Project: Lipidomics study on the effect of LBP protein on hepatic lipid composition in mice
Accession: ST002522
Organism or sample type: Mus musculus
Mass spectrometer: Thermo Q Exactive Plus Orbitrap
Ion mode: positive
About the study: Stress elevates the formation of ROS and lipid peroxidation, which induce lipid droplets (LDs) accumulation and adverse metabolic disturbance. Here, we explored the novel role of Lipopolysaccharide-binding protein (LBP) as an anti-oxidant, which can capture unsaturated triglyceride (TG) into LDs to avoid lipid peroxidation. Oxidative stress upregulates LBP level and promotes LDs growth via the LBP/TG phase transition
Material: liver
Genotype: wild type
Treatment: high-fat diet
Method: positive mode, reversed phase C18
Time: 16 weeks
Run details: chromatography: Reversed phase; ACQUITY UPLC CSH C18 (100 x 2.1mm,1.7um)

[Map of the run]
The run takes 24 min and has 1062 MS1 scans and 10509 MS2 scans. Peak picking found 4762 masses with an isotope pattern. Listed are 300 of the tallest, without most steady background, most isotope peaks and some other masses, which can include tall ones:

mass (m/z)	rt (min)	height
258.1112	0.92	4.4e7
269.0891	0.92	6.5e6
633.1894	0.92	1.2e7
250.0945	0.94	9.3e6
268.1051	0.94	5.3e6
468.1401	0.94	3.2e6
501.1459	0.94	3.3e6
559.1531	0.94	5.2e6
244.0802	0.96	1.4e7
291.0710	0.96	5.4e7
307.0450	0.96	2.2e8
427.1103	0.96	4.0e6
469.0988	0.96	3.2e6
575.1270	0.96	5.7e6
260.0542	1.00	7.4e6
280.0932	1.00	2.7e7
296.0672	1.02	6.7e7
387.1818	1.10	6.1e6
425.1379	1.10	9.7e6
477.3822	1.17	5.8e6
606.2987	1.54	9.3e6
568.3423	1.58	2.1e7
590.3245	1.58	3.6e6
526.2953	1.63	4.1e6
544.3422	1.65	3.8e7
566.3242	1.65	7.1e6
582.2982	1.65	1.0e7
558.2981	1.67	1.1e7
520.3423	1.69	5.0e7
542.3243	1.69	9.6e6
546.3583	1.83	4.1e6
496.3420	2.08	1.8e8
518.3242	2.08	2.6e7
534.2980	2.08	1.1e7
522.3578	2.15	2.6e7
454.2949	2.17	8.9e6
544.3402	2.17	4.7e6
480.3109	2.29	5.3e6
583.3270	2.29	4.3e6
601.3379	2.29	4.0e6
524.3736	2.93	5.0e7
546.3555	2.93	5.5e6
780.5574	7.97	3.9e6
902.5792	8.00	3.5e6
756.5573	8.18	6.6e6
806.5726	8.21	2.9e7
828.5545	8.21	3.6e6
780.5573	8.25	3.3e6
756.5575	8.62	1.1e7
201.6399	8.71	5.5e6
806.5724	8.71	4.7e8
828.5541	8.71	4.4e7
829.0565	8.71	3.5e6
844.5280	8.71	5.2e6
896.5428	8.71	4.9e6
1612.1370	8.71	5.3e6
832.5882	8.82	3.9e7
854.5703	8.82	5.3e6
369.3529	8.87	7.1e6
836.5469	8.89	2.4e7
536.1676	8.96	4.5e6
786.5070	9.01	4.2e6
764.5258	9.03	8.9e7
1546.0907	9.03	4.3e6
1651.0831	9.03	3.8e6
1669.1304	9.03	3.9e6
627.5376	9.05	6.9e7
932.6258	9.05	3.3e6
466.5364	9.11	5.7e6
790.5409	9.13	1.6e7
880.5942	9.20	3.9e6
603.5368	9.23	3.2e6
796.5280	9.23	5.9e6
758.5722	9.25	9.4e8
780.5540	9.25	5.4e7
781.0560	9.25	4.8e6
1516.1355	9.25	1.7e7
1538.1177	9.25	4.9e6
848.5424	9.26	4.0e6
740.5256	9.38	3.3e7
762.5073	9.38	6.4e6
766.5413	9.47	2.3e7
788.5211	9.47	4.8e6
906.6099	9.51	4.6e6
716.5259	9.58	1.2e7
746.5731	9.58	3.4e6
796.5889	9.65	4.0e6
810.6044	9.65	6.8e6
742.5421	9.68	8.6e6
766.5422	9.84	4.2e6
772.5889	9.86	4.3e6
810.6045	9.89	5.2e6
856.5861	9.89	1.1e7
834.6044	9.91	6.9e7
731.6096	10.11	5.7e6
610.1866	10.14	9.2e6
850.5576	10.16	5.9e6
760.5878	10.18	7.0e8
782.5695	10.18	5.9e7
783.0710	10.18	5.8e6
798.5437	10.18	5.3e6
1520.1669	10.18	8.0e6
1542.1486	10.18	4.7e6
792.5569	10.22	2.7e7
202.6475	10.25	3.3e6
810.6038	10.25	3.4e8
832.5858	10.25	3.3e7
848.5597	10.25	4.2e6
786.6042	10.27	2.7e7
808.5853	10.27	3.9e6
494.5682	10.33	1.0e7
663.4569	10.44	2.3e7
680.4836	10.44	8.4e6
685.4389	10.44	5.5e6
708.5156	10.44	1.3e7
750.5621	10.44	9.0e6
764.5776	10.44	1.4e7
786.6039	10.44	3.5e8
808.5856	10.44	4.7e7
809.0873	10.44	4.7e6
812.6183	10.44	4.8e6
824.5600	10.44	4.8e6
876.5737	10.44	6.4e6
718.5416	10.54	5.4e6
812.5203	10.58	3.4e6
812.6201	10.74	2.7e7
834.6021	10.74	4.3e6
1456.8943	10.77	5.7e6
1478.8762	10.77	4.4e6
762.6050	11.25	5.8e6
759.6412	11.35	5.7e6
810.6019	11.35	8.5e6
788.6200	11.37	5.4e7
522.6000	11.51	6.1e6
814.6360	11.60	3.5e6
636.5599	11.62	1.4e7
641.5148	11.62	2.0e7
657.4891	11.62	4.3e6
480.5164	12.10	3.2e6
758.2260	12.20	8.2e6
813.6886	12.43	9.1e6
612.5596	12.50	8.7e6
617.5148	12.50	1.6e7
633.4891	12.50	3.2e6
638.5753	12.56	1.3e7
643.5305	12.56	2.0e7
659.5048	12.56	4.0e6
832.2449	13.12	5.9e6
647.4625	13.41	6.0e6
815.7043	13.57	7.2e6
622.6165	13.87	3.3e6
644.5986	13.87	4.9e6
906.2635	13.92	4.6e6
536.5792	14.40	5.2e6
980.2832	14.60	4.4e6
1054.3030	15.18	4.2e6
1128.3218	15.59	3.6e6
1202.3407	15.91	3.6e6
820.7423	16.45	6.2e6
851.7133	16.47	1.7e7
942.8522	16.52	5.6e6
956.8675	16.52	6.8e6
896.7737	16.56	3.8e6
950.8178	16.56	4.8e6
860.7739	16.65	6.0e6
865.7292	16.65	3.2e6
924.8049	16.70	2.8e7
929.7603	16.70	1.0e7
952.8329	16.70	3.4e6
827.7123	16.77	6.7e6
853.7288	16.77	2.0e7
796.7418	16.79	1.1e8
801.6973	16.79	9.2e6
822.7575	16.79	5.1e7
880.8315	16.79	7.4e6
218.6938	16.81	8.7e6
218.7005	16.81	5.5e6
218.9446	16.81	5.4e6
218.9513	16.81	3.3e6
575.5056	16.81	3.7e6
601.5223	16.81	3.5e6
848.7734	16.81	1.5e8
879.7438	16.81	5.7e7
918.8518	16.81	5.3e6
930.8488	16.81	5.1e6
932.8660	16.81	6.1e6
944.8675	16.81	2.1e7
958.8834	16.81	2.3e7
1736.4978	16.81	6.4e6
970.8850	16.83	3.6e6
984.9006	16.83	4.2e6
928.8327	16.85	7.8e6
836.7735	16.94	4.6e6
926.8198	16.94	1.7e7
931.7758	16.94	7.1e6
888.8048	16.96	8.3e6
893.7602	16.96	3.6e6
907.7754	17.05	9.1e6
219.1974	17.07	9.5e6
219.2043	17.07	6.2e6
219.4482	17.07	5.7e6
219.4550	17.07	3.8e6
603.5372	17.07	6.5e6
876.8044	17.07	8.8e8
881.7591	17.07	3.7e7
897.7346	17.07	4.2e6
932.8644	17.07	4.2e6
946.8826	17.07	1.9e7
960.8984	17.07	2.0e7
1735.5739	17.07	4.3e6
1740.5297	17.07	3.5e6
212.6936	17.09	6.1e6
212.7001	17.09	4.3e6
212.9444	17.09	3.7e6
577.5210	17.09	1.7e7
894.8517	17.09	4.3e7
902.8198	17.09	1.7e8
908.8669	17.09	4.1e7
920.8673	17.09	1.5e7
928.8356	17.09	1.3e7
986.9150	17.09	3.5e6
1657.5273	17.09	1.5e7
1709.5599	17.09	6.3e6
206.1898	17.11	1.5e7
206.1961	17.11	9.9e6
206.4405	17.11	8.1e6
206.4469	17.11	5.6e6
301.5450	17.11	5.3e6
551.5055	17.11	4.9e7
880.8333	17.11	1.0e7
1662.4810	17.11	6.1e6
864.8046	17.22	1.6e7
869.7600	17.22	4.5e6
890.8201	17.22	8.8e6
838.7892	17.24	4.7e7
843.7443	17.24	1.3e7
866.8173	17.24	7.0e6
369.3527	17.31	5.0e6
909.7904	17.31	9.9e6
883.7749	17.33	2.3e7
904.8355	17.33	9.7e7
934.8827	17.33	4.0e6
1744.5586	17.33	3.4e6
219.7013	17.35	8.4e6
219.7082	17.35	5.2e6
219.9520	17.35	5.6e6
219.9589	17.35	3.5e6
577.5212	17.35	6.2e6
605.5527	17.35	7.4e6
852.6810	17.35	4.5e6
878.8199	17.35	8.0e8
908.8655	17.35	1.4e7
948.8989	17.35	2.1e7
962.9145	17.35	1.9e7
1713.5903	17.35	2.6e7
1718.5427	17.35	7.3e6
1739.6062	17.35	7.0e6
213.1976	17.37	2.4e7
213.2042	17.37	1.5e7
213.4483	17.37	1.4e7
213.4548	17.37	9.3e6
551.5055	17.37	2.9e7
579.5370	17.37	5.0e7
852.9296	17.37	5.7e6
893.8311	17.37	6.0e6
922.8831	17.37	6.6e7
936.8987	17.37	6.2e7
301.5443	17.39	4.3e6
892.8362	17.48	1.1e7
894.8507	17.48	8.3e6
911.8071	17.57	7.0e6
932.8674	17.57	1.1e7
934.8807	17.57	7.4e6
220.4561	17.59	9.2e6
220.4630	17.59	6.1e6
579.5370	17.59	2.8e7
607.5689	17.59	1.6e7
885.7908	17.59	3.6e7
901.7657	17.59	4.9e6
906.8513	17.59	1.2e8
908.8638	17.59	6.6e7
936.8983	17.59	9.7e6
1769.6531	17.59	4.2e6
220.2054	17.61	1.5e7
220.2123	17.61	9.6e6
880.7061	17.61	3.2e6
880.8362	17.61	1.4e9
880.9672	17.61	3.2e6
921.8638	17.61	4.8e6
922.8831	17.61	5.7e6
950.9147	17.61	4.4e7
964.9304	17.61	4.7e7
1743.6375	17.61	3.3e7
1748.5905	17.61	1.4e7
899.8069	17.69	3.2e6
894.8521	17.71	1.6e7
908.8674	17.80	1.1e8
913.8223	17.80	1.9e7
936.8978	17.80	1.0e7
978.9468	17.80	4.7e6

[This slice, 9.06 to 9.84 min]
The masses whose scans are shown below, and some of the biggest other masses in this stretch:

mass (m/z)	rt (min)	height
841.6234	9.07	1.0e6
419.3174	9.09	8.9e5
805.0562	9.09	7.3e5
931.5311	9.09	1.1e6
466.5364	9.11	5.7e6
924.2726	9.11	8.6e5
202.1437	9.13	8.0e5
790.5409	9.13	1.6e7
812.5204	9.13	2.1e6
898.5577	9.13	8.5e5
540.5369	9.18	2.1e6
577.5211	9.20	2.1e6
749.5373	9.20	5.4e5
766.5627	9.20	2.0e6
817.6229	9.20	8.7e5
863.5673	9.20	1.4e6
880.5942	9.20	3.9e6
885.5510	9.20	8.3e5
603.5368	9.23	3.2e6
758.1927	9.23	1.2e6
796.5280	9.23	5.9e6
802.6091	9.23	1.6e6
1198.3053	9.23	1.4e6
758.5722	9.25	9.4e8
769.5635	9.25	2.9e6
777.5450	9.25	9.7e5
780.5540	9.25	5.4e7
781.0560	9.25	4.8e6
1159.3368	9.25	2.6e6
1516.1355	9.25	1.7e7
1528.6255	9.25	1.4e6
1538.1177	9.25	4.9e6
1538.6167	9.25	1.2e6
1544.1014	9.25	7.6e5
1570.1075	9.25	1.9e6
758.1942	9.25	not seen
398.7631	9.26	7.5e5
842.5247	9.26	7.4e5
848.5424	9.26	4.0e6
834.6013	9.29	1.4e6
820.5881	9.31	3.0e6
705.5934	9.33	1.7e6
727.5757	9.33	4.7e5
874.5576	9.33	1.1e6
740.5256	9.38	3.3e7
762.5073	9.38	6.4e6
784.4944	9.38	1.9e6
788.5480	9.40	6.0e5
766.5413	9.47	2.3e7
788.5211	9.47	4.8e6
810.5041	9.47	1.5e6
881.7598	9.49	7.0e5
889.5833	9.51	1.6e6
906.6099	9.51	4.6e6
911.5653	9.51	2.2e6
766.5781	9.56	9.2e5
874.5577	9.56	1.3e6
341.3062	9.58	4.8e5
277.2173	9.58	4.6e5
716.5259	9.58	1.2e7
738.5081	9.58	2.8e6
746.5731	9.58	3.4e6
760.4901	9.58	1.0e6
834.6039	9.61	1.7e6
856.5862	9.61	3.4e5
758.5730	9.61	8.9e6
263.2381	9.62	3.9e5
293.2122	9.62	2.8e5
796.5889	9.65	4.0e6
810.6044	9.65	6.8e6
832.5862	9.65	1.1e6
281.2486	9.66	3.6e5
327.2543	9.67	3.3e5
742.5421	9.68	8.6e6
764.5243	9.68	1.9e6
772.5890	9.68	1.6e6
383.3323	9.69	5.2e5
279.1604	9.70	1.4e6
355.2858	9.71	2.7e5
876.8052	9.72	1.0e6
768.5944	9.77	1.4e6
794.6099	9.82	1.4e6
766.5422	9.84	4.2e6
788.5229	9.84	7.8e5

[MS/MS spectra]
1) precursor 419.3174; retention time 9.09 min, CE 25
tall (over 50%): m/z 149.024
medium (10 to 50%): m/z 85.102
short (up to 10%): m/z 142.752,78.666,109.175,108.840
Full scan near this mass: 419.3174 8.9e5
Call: C26H43O4+; most likely C26H42O4 as [M+H]+. No structure assigned. Class: Benzene and substituted derivatives.
Peak assignments: 85.102: C6H13+ | 149.024: C8H5O3+

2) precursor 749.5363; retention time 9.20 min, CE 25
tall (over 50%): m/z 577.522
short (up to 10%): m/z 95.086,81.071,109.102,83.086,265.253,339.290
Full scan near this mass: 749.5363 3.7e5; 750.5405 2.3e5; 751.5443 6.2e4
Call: C40H78O10P+; most likely C40H77O10P as [M+H]+. No structure assigned.
Peak assignments: 81.071: C6H9+ | 83.086: C6H11+ | 95.086: C7H11+ | 109.102: C8H13+ | 577.522: C37H69O4+

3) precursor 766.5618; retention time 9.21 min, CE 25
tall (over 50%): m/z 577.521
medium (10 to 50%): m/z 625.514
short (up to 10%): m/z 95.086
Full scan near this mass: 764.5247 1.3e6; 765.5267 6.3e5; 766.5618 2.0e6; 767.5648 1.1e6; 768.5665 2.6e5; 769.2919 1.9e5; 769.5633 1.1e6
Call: Elutes with scan 2, and the two masses fit one molecule, C40H77O10P, as [M+H]+ there and [M+NH4]+ here. [M+NH4]+ of PG 34:1, C40H77O10P (rule-based lipid annotation).
Peak assignments: 95.086: C7H11+

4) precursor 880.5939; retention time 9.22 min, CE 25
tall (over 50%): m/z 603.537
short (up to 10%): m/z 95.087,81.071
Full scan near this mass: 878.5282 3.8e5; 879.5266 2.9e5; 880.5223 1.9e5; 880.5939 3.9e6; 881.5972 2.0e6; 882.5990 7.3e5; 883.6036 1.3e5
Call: C45H87NO13P+; most likely C45H83O13P as [M+NH4]+. No structure assigned.
Peak assignments: 81.071: C6H9+ | 95.087: C7H11+ | 603.537: C39H71O4+

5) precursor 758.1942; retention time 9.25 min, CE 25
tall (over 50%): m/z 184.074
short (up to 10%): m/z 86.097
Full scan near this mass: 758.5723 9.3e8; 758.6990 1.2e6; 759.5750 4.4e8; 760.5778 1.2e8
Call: Reads as multiply charged ion. Another ion of the same compound would help confirm this.

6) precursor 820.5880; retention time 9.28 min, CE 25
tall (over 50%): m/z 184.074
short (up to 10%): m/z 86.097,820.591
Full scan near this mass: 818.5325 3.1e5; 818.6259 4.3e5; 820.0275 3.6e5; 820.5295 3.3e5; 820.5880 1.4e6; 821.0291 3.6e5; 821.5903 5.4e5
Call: Composition C47H83NO8P+; not identified further. Class: Glycerophospholipids.
Peak assignments: 86.097: C5H12N+ | 184.074: C5H15NO4P+ | 820.591: C47H83NO8P+ precursor

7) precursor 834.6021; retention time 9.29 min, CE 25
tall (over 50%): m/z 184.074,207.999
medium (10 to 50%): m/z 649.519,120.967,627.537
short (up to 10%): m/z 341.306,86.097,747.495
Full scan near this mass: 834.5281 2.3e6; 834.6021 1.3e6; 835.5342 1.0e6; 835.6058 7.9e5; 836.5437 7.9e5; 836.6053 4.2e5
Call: C48H85NO8P+; most likely C48H84NO8P as [M+H]+. No structure assigned. The spectrum may be mixed.

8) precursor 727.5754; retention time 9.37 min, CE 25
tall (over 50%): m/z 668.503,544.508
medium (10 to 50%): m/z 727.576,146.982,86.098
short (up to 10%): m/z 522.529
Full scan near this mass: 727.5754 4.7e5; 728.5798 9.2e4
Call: C39H81N2NaO6P+; most likely C39H81N2O6P as [M+Na]+. No structure assigned.
Peak assignments: 86.098: C5H12N+ | 146.982: C2H5NaO4P+ | 522.529: C34H68NO2+ | 668.503: C36H72NNaO6P+ (loss of C3H9N) | 727.576: C39H81N2NaO6P+ precursor

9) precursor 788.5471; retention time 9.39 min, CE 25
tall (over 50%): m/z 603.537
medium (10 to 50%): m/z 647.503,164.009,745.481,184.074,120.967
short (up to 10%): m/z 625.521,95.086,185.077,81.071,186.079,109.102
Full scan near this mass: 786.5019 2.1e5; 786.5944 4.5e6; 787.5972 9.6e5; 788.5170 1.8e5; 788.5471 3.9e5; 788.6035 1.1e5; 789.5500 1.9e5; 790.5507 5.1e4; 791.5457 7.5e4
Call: PS 36:2, C42H78NO10P, [M+H]+; phosphatidylserine by its class-specific fragments.
Peak assignments: 81.071: C6H9+ | 95.086: C7H11+ | 109.102: C8H13+ | 186.079: C8H12NO4+ | 625.521: C34H74O7P+

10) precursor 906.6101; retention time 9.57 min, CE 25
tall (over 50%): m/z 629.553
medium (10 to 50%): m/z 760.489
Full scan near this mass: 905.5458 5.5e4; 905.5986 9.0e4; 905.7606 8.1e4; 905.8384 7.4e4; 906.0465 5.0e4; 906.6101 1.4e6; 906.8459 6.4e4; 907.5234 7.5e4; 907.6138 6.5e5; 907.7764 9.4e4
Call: C47H89NO13P+; most likely C47H85O13P as [M+NH4]+. No structure assigned.
Peak assignments: 629.553: C41H73O4+

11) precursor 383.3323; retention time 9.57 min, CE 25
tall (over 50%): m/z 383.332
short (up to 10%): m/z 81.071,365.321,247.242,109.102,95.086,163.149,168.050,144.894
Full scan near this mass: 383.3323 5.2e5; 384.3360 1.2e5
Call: C27H43O+; most likely C27H42O as [M+H]+. No structure assigned.
Peak assignments: 81.071: C6H9+ | 95.086: C7H11+ | 109.102: C8H13+ | 163.149: C12H19+ | 383.332: C27H43O+ precursor
Possible structures (probability): 3,5-cholestadien-7-one, CC(C)CCCC(C)C1CCC2C3C(=O)C=C4C=CCCC4(C)C3CCC12C as [M+H]+: 0.51 | CC(C)CCCC(C)C1CCC2C3=CC=C4CC(=O)CCC4(C)C3CCC21C as [M+H]+: 0.13 | 7-Oxocholesterol, CC(C)CCCC(C)C1CCC2C3C(=O)C=C4CC(O)CCC4(C)C3CCC12C as [M+H-H2O]+: 0.04 | CC(C)CCCC(C)C1CCC2C3C(C=O)=C4C=CCCC4(C)C3CCC12C as [M+H]+: 0.04 | something else: 0.28

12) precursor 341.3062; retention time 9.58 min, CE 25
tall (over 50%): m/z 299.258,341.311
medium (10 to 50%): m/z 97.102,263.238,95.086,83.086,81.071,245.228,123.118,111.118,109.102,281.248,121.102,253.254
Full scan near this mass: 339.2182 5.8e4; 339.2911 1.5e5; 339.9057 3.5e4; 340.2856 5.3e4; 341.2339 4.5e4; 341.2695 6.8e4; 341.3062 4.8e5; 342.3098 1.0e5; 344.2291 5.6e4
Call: Fragments with one fitting formula: 123.118 C9H15+, 121.102 C9H13+, 111.118 C8H15+, 109.102 C8H13+, 97.102 C7H13+, 95.086 C7H11+, 83.086 C6H11+, 81.071 C6H9+.

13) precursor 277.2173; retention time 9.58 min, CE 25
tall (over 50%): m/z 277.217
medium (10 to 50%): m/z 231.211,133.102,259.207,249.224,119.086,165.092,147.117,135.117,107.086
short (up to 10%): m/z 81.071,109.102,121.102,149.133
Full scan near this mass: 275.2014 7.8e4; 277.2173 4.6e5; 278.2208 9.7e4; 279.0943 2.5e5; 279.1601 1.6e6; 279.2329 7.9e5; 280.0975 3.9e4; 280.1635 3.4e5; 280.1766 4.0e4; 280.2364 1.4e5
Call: Composition C18H29O2+; not identified further.
Peak assignments: 81.071: C6H9+ | 107.086: C8H11+ | 109.102: C8H13+ | 119.086: C9H11+ | 121.102: C9H13+ | 133.102: C10H13+ | 135.117: C10H15+ | 147.117: C11H15+ | 149.133: C11H17+ | 165.092: C10H13O2+ | 249.224: C17H29O+ (loss of CO) | 259.207: C18H27O+ (loss of H2O) | 277.217: C18H29O2+ precursor

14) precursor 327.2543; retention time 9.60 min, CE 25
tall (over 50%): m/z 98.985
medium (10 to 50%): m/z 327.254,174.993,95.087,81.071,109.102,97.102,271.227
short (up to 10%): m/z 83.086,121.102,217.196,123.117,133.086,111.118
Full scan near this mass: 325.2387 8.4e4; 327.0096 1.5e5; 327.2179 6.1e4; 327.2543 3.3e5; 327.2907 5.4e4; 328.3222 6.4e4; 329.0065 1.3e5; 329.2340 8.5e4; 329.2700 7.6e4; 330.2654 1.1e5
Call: Composition C19H35O4+; not identified further. This scan alone may not settle the call.

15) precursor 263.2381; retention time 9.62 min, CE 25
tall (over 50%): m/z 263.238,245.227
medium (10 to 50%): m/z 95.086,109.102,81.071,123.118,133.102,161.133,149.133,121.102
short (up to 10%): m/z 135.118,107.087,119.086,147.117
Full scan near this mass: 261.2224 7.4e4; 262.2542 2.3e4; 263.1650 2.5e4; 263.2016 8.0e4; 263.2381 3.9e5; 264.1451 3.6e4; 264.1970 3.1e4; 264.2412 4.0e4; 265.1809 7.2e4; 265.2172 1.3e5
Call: Composition C18H31O+; not identified further.
Peak assignments: 81.071: C6H9+ | 95.086: C7H11+ | 107.087: C8H11+ | 109.102: C8H13+ | 119.086: C9H11+ | 121.102: C9H13+ | 123.118: C9H15+ | 133.102: C10H13+ | 135.118: C10H15+ | 147.117: C11H15+ | 149.133: C11H17+ | 161.133: C12H17+ | 263.238: C18H31O+ precursor

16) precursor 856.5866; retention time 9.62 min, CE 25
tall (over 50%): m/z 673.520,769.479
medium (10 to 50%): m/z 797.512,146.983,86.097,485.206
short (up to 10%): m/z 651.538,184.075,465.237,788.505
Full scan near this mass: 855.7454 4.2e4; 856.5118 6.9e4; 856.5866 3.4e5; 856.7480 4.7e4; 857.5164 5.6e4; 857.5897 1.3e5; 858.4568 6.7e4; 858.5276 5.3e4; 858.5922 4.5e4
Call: Lipid PC 40:6 (C48H84NO8P, [M+Na]+); chains and positions are not fixed.

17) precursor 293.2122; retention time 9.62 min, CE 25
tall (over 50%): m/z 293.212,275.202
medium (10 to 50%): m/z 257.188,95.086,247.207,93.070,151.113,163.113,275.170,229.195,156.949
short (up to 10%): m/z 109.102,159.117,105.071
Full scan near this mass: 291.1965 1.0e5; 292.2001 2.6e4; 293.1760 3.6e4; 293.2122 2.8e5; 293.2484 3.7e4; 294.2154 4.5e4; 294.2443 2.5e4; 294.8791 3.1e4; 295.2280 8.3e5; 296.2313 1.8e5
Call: Composition C18H29O3+; not identified further.
Peak assignments: 93.070: C7H9+ | 95.086: C7H11+ | 105.071: C8H9+ | 109.102: C8H13+ | 151.113: C10H15O+ | 163.113: C11H15O+ | 247.207: C17H27O+ (loss of CH2O2) | 293.212: C18H29O3+ precursor
Possible structures for C18H28O3 [M+H]+ (probability): FA 18:4+1O, CCC=CCC1C(=O)C=CC1CCCCCCCC(=O)O: 0.26 | 10-OPDA, CCC=CCC1C=CC(=O)C1CCCCCCCC(=O)O: 0.07 | something else: 0.67

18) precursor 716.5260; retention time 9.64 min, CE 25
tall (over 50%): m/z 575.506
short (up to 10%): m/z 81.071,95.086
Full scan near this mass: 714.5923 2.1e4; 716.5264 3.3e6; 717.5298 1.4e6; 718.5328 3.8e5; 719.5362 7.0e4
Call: phosphatidylethanolamine; PE 34:2; C39H74NO8P; [M+H]+.
Peak assignments: 81.071: C6H9+ | 95.086: C7H11+

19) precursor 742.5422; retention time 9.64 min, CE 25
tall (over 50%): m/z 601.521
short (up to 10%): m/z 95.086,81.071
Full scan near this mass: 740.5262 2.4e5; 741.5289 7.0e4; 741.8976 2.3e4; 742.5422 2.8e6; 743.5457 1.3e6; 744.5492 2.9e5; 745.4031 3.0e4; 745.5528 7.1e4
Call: Fragments are those of a phosphatidylethanolamine. Mass fits PE 36:3, C41H76NO8P, as [M+H]+.
Peak assignments: 81.071: C6H9+ | 95.086: C7H11+

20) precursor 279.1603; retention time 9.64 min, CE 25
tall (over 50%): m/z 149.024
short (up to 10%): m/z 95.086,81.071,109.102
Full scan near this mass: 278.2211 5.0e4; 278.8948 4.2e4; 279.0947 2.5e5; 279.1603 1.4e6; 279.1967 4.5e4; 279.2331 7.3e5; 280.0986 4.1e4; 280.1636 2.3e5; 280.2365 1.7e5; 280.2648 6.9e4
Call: C16H23O4+; most likely C16H22O4 as [M+H]+. No structure assigned.
Peak assignments: 81.071: C6H9+ | 95.086: C7H11+ | 109.102: C8H13+ | 149.024: C8H5O3+

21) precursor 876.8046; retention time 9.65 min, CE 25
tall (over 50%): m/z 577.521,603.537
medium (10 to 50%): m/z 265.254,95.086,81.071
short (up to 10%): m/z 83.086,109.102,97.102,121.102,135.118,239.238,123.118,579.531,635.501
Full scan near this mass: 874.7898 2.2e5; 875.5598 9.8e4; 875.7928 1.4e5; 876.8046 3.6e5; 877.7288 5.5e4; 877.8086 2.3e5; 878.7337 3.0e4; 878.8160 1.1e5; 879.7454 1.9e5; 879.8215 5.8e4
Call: Level 3: TG 52:2 | C55H102O6 | [M+NH4]+.
Peak assignments: 81.071: C6H9+ | 83.086: C6H11+ | 95.086: C7H11+ | 97.102: C7H13+ | 109.102: C8H13+ | 121.102: C9H13+ | 123.118: C9H15+ | 135.118: C10H15+ | 239.238: C16H31O+ | 603.537: C39H71O4+

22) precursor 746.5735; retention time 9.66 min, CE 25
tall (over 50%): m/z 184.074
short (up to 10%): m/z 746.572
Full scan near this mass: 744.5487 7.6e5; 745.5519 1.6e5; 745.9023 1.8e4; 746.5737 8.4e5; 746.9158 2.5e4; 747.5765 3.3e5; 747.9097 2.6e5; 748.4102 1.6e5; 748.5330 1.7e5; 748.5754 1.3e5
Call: C41H81NO8P+; most likely C41H80NO8P as [M+H]+. No structure assigned.
Peak assignments: 184.074: C5H15NO4P+ | 746.572: C41H81NO8P+ precursor

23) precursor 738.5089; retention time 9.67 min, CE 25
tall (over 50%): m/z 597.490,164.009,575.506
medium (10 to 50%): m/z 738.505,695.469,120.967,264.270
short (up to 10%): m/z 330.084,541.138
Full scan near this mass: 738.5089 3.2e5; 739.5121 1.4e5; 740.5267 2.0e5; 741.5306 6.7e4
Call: Comes out with scan 18, and together they fit one molecule, C39H74NO8P, as [M+H]+ there and [M+Na]+ here. That would make the ion C39H74NNaO8P+.
Peak assignments: 164.009: C2H8NNaO4P+ | 264.270: C18H34N+ | 575.506: C35H68NaO4+ | 597.490: C37H66NaO4+ | 695.469: C37H69NaO8P+ (loss of C2H5N) | 738.505: C39H74NNaO8P+ precursor

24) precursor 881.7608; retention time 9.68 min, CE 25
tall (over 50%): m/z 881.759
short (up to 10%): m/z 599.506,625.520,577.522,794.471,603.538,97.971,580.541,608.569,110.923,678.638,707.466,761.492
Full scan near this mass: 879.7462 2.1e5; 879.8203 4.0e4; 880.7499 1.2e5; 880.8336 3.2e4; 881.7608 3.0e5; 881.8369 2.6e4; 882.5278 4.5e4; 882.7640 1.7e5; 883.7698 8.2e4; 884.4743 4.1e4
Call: Tentative composition C55H102NaO6+.
Peak assignments: 599.506: C37H68NaO4+ | 625.520: C39H70NaO4+ | 881.759: C55H102NaO6+ precursor

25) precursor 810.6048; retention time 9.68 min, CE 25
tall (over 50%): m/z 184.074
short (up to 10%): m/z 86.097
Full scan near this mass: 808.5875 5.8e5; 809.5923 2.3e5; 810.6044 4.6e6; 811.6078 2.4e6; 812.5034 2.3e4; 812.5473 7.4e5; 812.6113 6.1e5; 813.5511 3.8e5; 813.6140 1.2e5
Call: C46H85NO8P+; most likely C46H84NO8P as [M+H]+. No structure assigned.
Peak assignments: 86.097: C5H12N+ | 184.074: C5H15NO4P+

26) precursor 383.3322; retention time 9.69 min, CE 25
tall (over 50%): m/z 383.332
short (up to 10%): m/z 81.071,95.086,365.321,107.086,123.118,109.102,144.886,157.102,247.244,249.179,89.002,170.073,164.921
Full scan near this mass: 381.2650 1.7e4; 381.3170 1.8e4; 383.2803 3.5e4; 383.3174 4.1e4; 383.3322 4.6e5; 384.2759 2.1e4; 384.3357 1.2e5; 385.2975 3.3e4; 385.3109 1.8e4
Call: Composition C27H43O+; not identified further. Class: Steroids and steroid derivatives.
Peak assignments: 81.071: C6H9+ | 95.086: C7H11+ | 107.086: C8H11+ | 109.102: C8H13+ | 123.118: C9H15+ | 157.102: C12H13+ | 247.244: C18H31+ | 383.332: C27H43O+ precursor
Possible structures (probability): 3,5-cholestadien-7-one, CC(C)CCCC(C)C1CCC2C3C(=O)C=C4C=CCCC4(C)C3CCC12C as [M+H]+: 0.48 | CC(C)CCCC(C)C1CCC2C3=CC=C4CC(=O)CCC4(C)C3CCC21C as [M+H]+: 0.14 | 7-Oxocholesterol, CC(C)CCCC(C)C1CCC2C3C(=O)C=C4CC(O)CCC4(C)C3CCC12C as [M+H-H2O]+: 0.07 | CC(C)CCCC(C)C1CCC2C3C(C=O)=C4C=CCCC4(C)C3CCC12C as [M+H]+: 0.04 | something else: 0.27

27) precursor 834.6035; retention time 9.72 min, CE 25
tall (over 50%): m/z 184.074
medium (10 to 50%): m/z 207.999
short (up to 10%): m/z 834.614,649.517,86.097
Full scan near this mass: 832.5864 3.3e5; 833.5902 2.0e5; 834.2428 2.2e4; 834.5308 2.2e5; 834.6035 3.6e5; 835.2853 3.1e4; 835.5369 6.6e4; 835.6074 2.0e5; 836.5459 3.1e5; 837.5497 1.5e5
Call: Comes out with scan 16, and together they fit one molecule, C48H84NO8P, as [M+Na]+ there and [M+H]+ here. Level 3: PC 40:6 | C48H84NO8P | [M+H]+.
Peak assignments: 86.097: C5H12N+ | 184.074: C5H15NO4P+ | 834.614: C48H85NO8P+ precursor

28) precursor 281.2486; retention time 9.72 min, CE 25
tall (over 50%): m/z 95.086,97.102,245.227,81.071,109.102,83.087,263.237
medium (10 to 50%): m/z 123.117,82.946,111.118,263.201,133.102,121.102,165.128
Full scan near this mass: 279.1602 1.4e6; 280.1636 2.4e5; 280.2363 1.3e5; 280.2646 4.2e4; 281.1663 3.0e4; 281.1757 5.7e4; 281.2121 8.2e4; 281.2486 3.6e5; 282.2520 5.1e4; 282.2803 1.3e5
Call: Composition C18H33O2+; not identified further.
Peak assignments: 81.071: C6H9+ | 83.087: C6H11+ | 95.086: C7H11+ | 97.102: C7H13+ | 109.102: C8H13+ | 111.118: C8H15+ | 121.102: C9H13+ | 123.117: C9H15+ | 133.102: C10H13+ | 165.128: C11H17O+

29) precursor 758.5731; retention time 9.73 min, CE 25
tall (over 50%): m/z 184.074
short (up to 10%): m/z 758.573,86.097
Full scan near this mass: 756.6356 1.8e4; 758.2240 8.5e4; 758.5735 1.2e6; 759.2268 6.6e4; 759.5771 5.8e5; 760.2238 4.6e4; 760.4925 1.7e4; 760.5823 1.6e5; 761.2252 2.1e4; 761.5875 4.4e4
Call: Lipid PC 34:2 (C42H80NO8P, [M+H]+); chains and positions are not fixed.
Peak assignments: 86.097: C5H12N+ | 184.074: C5H15NO4P+ | 758.573: C42H81NO8P+ precursor

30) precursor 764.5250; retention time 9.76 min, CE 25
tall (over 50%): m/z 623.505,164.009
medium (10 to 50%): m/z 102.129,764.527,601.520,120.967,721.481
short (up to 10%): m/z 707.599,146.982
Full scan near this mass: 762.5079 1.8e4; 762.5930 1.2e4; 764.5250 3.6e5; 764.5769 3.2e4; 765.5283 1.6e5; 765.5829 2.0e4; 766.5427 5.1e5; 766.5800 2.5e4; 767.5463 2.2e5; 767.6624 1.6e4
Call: Elutes with scan 19, and the two masses fit one molecule, C41H76NO8P, as [M+H]+ there and [M+Na]+ here. So this ion is probably C41H76NNaO8P+.
Peak assignments: 102.129: C6H16N+ | 146.982: C2H5NaO4P+ | 164.009: C2H8NNaO4P+ | 601.520: C37H70NaO4+ | 623.505: C39H68NaO4+ | 721.481: C39H71NaO8P+ (loss of C2H5N) | 764.527: C41H76NNaO8P+ precursor

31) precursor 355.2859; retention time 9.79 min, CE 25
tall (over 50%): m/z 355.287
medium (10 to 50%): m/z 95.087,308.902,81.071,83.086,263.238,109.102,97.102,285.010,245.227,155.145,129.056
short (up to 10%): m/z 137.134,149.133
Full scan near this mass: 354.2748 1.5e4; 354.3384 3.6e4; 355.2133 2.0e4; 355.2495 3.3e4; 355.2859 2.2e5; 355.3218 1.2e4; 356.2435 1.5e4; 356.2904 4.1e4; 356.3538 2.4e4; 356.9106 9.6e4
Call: Composition C21H39O4+; not identified further.
Peak assignments: 81.071: C6H9+ | 83.086: C6H11+ | 95.087: C7H11+ | 97.102: C7H13+ | 109.102: C8H13+ | 129.056: C6H9O3+ | 137.134: C10H17+ | 149.133: C11H17+ | 155.145: C10H19O+ | 263.238: C18H31O+ (loss of C3H8O3) | 355.287: C21H39O4+ precursor

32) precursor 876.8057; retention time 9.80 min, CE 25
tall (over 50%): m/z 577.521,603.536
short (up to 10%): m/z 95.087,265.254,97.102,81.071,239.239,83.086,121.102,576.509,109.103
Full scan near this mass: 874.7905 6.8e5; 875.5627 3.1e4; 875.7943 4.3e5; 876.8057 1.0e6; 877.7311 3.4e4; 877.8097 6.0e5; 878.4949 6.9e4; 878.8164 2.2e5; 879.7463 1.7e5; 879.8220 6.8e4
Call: Lipid: TG 52:2 (C55H102O6, [M+NH4]+).
Peak assignments: 81.071: C6H9+ | 83.086: C6H11+ | 95.087: C7H11+ | 97.102: C7H13+ | 109.103: C8H13+ | 121.102: C9H13+ | 239.239: C16H31O+ | 265.254: C18H33O+

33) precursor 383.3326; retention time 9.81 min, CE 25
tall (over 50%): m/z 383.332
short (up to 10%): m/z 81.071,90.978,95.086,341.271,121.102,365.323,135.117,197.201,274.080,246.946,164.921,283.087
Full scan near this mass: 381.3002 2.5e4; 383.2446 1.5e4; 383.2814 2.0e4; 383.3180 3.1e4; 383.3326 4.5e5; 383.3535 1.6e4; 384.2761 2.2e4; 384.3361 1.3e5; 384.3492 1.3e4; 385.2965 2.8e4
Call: Composition C27H43O+; not identified further.
Peak assignments: 81.071: C6H9+ | 95.086: C7H11+ | 121.102: C9H13+ | 135.117: C10H15+ | 365.323: C27H41+ (loss of H2O) | 383.332: C27H43O+ precursor
Possible structures for C27H42O [M+H]+ (probability): 3,5-cholestadien-7-one, CC(C)CCCC(C)C1CCC2C3C(=O)C=C4C=CCCC4(C)C3CCC12C: 0.28 | CC(C)CCCC(C)C1CCC2C3CC=C4C=C(O)C=CC4(C)C3CCC12C: 0.06 | CC(C)CCCC(C)C1CCC2C3C(C=O)=C4C=CCCC4(C)C3CCC12C: 0.04 | something else: 0.62

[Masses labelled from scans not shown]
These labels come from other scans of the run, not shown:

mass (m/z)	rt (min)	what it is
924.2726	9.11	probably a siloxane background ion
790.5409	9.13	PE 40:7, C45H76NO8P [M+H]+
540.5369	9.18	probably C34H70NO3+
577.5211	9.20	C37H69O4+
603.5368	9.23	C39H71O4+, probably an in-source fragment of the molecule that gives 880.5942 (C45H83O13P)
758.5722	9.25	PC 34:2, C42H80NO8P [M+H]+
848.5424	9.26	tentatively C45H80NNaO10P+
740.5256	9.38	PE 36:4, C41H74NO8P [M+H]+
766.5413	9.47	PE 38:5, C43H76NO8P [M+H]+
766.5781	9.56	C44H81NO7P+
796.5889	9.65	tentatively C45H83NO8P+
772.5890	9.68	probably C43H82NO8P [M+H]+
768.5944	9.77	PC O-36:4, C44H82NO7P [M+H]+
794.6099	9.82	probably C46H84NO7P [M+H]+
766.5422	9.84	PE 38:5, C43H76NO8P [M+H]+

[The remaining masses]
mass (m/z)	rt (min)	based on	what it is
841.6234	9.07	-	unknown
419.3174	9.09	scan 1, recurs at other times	probably C26H42O4 [M+H]+ (perhaps background, or a peak's tail)
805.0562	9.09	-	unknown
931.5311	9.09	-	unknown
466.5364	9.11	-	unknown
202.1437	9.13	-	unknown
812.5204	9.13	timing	probably [M+Na]+ of the molecule that gives 790.5409 (PE 40:7)
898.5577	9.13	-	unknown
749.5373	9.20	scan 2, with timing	probably [M+H]+ of the molecule that gives 766.5627 (PG 34:1 or its isomer BMP)
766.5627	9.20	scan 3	PG 34:1 or its isomer BMP, C40H77O10P [M+NH4]+
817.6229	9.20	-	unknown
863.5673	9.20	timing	probably [M+H]+ of the molecule that gives 880.5942 (C45H83O13P)
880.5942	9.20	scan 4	probably C45H83O13P [M+NH4]+
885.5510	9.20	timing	probably [M+Na]+ of the molecule that gives 880.5942 (C45H83O13P)
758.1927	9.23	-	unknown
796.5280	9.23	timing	probably [M+K]+ of the molecule that gives 758.5722 (PC 34:2)
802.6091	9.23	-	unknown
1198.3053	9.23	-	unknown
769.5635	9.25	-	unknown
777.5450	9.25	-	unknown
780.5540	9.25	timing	probably [M+Na]+ of the molecule that gives 758.5722 (PC 34:2)
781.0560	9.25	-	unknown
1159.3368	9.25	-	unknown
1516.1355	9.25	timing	probably [2M+H]+ of the molecule that gives 758.5722 (PC 34:2)
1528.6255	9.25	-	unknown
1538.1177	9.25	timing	probably [2M+Na]+ of the molecule that gives 758.5722 (PC 34:2)
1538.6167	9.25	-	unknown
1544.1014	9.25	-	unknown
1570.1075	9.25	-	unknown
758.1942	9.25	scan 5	probably a multiply charged ion (not in the survey scan, so doubtful)
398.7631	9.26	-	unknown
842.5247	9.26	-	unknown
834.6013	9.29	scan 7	probably C48H84NO8P [M+H]+ (the spectrum may be mixed)
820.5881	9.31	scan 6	C47H83NO8P+
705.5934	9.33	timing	probably [M+H]+ of the molecule that gives 727.5757 (C39H81N2O6P)
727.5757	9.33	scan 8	probably C39H81N2O6P [M+Na]+
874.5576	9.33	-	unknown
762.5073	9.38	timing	probably [M+Na]+ of the molecule that gives 740.5256 (PE 36:4)
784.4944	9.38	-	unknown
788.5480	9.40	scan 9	PS 36:2, C42H78NO10P [M+H]+
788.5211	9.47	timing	probably [M+Na]+ of the molecule that gives 766.5413 (PE 38:5)
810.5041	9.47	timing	probably [M+2Na-H]+ of the molecule that gives 766.5413 (PE 38:5)
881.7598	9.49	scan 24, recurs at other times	tentatively C55H102NaO6+ (perhaps background, or a peak's tail)
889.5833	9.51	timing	probably [M+H]+ of the molecule that gives 906.6099 (C47H85O13P)
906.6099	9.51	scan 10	probably C47H85O13P [M+NH4]+
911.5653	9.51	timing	probably [M+Na]+ of the molecule that gives 906.6099 (C47H85O13P)
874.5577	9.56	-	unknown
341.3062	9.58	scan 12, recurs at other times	unknown (perhaps background, or a peak's tail)
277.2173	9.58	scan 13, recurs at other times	C18H29O2+ (perhaps background, or a peak's tail)
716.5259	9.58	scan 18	PE 34:2, C39H74NO8P [M+H]+
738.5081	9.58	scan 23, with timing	probably [M+Na]+ of the molecule that gives 716.5259 (PE 34:2)
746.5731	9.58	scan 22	probably C41H80NO8P [M+H]+
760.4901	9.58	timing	probably [M+2Na-H]+ of the molecule that gives 716.5259 (PE 34:2)
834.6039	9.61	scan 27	PC 40:6, C48H84NO8P [M+H]+
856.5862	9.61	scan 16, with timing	probably [M+Na]+ of the molecule that gives 834.6039 (PC 40:6)
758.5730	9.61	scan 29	PC 34:2, C42H80NO8P [M+H]+
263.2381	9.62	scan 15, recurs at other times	C18H31O+ (perhaps background, or a peak's tail)
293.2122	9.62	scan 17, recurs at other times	C18H29O3+ (perhaps background, or a peak's tail)
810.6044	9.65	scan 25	probably C46H84NO8P [M+H]+
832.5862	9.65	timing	probably [M+Na]+ of the molecule that gives 810.6044 (C46H84NO8P)
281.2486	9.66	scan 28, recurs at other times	C18H33O2+ (perhaps background, or a peak's tail)
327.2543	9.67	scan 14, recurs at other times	probably C19H35O4+ (perhaps background, or a peak's tail)
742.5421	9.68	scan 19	PE 36:3, C41H76NO8P [M+H]+
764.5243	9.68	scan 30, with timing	probably [M+Na]+ of the molecule that gives 742.5421 (PE 36:3)
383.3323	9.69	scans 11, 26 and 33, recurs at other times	probably C27H42O [M+H]+ (perhaps background, or a peak's tail)
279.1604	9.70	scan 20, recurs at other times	probably C16H22O4 [M+H]+ (perhaps background, or a peak's tail)
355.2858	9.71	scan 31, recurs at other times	C21H39O4+ (perhaps background, or a peak's tail)
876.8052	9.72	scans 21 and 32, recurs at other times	TG 52:2, C55H102O6 [M+NH4]+ (perhaps background, or a peak's tail)
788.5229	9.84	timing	probably [M+Na]+ of the molecule that gives 766.5422 (PE 38:5)

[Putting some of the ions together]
- At 9.13 min, 2 masses probably come from one molecule, PE 40:7 (C45H76NO8P): 790.5409 [M+H]+ and 812.5204 [M+Na]+.
- At 9.20 min, 2 masses probably come from one molecule, PG 34:1 or its isomer BMP (C40H77O10P): 766.5627 [M+NH4]+ and 749.5373 [M+H]+.
- At 9.20 min, 4 masses probably come from one molecule, C45H83O13P: 880.5942 [M+NH4]+, 863.5673 [M+H]+, 885.5510 [M+Na]+ and 603.5368 fragment.
- At 9.25 min, 5 masses probably come from one molecule, PC 34:2 (C42H80NO8P): 758.5722 [M+H]+, 780.5540 [M+Na]+, 796.5280 [M+K]+, 1516.1355 [2M+H]+ and 1538.1177 [2M+Na]+.
- At 9.33 min, 2 masses probably come from one molecule, C39H81N2O6P: 727.5757 [M+Na]+ and 705.5934 [M+H]+.
- At 9.38 min, 2 masses probably come from one molecule, PE 36:4 (C41H74NO8P): 740.5256 [M+H]+ and 762.5073 [M+Na]+.
- At 9.47 min, 3 masses probably come from one molecule, PE 38:5 (C43H76NO8P): 766.5413 [M+H]+, 788.5211 [M+Na]+ and 810.5041 [M+2Na-H]+.
- At 9.51 min, 3 masses probably come from one molecule, C47H85O13P: 906.6099 [M+NH4]+, 889.5833 [M+H]+ and 911.5653 [M+Na]+.
- At 9.58 min, 3 masses probably come from one molecule, PE 34:2 (C39H74NO8P): 716.5259 [M+H]+, 738.5081 [M+Na]+ and 760.4901 [M+2Na-H]+.
- At 9.61 min, 2 masses probably come from one molecule, PC 40:6 (C48H84NO8P): 834.6039 [M+H]+ and 856.5862 [M+Na]+.
- At 9.65 min, 2 masses probably come from one molecule, C46H84NO8P: 810.6044 [M+H]+ and 832.5862 [M+Na]+.
- At 9.68 min, 2 masses probably come from one molecule, PE 36:3 (C41H76NO8P): 742.5421 [M+H]+ and 764.5243 [M+Na]+.
- At 9.84 min, 2 masses probably come from one molecule, PE 38:5 (C43H76NO8P): 766.5422 [M+H]+ and 788.5229 [M+Na]+.